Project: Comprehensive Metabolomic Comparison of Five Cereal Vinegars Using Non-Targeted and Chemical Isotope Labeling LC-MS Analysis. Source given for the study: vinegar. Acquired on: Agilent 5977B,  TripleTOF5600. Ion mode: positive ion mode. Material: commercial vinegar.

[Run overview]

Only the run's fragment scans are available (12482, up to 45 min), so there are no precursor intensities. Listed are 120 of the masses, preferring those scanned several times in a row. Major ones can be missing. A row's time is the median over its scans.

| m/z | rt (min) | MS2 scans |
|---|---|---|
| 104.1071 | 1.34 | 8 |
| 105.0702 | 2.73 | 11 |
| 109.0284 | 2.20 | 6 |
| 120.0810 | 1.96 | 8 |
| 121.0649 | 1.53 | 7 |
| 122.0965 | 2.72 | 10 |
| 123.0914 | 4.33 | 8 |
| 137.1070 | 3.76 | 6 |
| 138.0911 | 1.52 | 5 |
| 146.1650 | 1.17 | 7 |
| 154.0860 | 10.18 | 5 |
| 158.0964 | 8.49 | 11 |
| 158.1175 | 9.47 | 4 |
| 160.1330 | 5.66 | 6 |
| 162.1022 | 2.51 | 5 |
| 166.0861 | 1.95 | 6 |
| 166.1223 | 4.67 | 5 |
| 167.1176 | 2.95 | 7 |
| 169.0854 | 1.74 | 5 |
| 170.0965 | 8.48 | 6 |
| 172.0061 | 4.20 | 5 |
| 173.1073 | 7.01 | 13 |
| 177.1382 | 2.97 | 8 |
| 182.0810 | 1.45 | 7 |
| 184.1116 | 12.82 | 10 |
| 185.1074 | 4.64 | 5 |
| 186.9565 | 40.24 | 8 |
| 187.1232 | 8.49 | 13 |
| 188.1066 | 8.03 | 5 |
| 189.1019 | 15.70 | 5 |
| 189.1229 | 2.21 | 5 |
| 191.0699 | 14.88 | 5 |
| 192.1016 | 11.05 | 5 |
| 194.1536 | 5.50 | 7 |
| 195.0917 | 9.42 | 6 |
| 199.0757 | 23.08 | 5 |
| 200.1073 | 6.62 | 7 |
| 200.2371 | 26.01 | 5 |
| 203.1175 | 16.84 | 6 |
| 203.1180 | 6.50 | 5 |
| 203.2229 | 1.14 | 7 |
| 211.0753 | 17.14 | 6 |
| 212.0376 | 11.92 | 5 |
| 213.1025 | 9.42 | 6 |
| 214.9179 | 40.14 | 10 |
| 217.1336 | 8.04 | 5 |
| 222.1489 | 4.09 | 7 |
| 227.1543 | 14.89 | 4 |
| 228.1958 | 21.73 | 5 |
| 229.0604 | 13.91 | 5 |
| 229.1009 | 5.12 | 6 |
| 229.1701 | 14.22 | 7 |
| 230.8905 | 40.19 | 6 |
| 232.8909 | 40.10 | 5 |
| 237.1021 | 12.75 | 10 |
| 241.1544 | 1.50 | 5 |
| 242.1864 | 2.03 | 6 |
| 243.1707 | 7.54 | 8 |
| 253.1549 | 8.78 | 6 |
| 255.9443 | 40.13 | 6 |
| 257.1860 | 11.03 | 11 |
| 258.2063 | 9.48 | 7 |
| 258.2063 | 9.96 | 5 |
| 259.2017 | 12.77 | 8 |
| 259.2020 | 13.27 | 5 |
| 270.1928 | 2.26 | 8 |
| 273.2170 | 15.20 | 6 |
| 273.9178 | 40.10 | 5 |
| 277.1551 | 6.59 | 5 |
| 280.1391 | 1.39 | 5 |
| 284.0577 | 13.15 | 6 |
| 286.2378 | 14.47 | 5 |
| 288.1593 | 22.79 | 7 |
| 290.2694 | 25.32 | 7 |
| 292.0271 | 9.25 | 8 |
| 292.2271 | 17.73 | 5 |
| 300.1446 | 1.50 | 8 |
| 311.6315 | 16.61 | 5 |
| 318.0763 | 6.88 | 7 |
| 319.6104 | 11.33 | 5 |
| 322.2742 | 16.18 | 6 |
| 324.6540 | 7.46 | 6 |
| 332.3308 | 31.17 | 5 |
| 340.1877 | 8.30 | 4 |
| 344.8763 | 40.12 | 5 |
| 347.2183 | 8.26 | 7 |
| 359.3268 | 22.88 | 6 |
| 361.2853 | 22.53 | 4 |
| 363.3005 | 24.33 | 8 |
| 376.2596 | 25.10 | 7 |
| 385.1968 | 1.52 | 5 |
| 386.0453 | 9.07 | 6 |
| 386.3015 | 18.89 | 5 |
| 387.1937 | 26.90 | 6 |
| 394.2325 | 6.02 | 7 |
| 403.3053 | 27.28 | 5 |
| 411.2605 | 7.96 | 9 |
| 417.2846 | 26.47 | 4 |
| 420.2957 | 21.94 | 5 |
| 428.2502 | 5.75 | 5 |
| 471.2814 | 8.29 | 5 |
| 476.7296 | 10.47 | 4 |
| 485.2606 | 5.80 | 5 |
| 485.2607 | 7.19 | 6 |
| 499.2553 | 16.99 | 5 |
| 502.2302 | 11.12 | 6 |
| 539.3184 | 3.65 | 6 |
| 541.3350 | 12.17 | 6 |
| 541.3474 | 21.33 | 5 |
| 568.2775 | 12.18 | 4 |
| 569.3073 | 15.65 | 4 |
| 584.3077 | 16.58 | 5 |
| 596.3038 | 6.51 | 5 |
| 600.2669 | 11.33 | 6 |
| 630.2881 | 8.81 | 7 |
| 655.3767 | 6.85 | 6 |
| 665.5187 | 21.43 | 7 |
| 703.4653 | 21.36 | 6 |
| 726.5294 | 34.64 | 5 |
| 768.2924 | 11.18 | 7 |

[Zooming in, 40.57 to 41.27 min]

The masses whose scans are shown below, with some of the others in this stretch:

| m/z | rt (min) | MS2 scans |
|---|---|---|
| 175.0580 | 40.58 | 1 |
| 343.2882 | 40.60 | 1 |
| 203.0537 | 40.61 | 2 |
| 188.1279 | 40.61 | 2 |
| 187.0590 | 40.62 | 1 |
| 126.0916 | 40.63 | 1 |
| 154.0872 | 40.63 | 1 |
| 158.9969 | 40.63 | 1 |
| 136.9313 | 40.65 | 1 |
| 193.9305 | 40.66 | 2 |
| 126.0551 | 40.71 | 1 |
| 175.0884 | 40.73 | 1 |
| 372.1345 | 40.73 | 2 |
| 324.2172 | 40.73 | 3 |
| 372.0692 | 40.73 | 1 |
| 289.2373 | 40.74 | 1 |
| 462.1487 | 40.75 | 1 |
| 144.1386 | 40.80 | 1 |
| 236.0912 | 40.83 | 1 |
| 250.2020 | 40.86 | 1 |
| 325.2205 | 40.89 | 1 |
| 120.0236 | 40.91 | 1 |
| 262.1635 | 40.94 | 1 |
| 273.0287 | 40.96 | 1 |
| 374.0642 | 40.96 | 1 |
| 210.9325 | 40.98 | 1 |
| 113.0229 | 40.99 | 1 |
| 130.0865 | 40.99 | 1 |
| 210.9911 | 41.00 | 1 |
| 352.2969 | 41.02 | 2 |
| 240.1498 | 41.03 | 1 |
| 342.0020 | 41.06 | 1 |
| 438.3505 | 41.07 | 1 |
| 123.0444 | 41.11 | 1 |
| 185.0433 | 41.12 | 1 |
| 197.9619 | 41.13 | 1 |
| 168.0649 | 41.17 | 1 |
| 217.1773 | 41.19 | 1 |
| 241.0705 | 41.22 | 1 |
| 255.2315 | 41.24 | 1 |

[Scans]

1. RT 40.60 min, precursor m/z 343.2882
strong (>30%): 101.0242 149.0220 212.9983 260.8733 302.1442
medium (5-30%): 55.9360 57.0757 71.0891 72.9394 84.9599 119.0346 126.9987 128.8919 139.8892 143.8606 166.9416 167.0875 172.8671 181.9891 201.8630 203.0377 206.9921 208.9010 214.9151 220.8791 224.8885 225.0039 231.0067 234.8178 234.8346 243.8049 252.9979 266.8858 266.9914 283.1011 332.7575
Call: Low-mass fragments fit 101.0242 C4H5O3+.

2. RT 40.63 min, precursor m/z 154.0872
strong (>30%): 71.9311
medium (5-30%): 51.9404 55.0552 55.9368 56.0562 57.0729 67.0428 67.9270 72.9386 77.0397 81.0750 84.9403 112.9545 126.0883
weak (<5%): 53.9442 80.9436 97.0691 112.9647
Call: Low-mass fragments fit 77.0397 C6H5+, 55.0552 C4H7+.

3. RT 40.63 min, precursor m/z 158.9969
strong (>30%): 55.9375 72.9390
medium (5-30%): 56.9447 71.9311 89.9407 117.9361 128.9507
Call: Reads as inorganic or metal-containing ion.

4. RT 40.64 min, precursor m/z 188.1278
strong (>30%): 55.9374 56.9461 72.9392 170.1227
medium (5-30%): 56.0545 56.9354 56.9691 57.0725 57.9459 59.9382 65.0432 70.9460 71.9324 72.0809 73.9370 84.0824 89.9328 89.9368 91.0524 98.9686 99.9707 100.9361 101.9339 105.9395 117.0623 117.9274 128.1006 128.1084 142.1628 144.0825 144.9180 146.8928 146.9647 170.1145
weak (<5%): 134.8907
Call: Ion C9H18NO3+, likely [M+H]+ of C9H17NO3; structure open. Much of the strong signal is not assigned to this ion.

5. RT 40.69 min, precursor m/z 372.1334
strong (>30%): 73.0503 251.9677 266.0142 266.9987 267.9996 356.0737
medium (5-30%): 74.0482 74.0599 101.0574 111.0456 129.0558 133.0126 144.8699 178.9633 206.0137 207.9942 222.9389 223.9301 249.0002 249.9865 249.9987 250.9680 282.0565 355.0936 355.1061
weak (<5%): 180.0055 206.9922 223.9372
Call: Low-mass fragments fit 129.0558 C6H9O3+, 74.0599 C3H8NO+.

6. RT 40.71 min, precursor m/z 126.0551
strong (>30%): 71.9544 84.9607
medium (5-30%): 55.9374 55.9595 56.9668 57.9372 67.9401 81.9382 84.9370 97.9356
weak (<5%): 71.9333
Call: Tentative composition C6H8NO2+. The call may need more than this one scan. Much of the strong signal is not assigned to this ion.

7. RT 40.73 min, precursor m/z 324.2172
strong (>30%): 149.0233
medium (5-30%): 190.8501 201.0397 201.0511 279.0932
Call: Ion C18H30NO4+, likely [M+NH4]+ of C18H26O4; structure open. Likely class: Benzene and substituted derivatives.
Annotated peaks: 149.0233: C8H5O3+

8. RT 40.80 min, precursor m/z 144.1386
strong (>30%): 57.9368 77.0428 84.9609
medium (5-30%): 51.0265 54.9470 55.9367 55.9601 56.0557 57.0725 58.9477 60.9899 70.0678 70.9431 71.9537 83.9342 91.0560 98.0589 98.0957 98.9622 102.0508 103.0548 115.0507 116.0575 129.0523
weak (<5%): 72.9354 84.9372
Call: Tentative composition C8H18NO+. Much of the strong signal is not assigned to this ion.

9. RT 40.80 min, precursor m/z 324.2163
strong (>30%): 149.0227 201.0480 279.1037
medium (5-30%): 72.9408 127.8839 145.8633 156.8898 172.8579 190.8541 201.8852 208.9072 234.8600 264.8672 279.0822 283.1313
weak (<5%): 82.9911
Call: Tentative composition C18H30NO4+. Much of the strong signal is not assigned to this ion.

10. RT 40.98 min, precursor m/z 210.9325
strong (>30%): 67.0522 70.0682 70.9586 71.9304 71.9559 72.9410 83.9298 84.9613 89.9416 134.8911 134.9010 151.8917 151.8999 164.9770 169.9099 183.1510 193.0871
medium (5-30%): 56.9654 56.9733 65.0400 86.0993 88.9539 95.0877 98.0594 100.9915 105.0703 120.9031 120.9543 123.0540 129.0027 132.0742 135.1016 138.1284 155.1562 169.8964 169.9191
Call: Unassigned.

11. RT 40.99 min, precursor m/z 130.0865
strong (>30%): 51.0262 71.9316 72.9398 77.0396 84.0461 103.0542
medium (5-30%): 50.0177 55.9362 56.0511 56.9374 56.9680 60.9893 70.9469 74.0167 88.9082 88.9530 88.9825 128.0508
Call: The ion is C6H12NO2+. Much of the strong signal is not assigned to this ion.

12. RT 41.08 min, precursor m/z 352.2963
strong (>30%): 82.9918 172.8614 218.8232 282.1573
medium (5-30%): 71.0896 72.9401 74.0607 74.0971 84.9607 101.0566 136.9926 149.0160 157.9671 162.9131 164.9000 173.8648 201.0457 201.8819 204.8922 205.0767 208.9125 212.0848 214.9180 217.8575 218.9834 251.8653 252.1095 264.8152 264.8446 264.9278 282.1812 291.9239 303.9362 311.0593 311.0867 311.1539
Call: Low-mass fragments fit 74.0971 C4H12N+, 74.0607 C3H8NO+.

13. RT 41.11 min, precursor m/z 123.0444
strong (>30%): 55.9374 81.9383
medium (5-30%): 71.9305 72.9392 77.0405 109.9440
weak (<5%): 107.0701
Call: Tentative composition C7H7O2+. The call may need more than this one scan. Much of the strong signal is not assigned to this ion.

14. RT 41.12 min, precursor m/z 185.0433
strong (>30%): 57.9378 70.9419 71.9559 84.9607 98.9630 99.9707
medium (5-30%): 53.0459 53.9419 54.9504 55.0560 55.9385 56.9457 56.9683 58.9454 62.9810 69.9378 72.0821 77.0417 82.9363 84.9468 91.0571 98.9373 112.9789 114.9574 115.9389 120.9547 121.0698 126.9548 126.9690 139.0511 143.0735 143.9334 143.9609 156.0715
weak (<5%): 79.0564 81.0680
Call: Tentative composition C8H9O5+. The call may need more than this one scan. Much of the strong signal is not assigned to this ion.

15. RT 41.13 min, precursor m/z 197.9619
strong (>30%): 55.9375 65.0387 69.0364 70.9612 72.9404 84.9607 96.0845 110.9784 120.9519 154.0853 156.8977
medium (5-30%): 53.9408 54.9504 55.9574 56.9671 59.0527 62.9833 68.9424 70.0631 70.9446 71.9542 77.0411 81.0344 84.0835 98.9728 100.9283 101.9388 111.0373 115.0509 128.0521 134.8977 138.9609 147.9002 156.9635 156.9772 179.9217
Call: No confident match or formula.

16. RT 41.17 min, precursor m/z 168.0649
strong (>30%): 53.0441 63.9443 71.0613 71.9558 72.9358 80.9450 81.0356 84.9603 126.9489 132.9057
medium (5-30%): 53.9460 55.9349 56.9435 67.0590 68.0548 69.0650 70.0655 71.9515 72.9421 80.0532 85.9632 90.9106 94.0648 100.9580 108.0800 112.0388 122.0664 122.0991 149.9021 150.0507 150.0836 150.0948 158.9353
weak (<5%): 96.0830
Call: Tentative composition C8H10NO3+. Much of the strong signal is not assigned to this ion.

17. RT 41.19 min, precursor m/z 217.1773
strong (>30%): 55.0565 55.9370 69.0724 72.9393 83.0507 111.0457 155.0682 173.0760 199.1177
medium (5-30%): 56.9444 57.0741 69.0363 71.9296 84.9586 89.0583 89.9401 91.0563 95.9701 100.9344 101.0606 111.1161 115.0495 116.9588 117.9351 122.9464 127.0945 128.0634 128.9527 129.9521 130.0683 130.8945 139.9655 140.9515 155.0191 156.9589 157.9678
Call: Low-mass fragments fit 111.1161 C8H15+.

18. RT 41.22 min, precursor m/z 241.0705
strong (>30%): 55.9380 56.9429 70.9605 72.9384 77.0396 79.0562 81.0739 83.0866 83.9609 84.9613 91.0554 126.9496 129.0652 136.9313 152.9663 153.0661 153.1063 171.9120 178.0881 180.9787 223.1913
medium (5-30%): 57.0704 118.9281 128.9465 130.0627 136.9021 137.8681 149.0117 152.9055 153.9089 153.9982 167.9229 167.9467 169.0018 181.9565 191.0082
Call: Low-mass fragments fit 91.0554 C7H7+, 83.0866 C6H11+, 77.0396 C6H5+, 57.0704 C4H9+. Commonly read as 91.0554 (benzyl or tropylium), though other structures fit.

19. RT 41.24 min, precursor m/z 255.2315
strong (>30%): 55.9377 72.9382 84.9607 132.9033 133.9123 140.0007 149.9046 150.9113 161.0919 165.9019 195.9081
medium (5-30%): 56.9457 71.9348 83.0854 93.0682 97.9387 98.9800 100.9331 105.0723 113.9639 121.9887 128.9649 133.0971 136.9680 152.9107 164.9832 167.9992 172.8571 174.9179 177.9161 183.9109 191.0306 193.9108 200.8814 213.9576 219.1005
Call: Tentative composition C16H31O2+. Much of the strong signal is not assigned to this ion.

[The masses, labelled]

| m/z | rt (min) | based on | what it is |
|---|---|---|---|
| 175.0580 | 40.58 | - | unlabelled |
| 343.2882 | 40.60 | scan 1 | unlabelled |
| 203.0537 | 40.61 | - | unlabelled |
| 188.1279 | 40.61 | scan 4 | probably C9H17NO3 [M+H]+ (the spectrum may be mixed) |
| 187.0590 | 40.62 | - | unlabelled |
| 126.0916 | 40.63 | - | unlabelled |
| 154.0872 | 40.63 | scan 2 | unlabelled |
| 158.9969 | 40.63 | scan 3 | probably an inorganic or metal-containing ion |
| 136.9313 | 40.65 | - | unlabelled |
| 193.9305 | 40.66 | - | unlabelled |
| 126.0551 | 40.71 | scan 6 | tentatively C6H8NO2+ (the spectrum may be mixed) |
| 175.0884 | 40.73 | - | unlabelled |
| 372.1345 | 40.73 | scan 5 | unlabelled |
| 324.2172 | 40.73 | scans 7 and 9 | probably C18H26O4 [M+NH4]+ |
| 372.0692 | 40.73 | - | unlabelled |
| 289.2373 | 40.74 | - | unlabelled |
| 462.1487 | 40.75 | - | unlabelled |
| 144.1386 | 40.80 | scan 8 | tentatively C8H18NO+ (the spectrum may be mixed) |
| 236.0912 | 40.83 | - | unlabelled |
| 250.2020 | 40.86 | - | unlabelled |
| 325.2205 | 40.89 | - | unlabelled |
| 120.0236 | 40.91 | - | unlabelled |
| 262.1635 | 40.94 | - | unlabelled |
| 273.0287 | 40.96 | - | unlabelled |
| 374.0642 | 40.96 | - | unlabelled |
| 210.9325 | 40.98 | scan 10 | unlabelled |
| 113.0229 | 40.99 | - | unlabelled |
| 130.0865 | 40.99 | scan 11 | probably C6H12NO2+ (the spectrum may be mixed) |
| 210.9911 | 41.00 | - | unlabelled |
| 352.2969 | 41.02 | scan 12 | unlabelled |
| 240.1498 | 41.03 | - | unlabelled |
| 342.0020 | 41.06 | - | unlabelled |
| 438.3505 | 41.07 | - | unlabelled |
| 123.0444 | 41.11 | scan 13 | tentatively C7H7O2+ (the spectrum may be mixed) |
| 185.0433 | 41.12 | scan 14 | tentatively C8H9O5+ (the spectrum may be mixed) |
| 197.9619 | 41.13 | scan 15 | unlabelled |
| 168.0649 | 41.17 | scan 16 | tentatively C8H10NO3+ (the spectrum may be mixed) |
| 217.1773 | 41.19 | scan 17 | unlabelled |
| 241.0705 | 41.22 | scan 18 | unlabelled |
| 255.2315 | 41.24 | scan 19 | tentatively C16H31O2+ (the spectrum may be mixed) |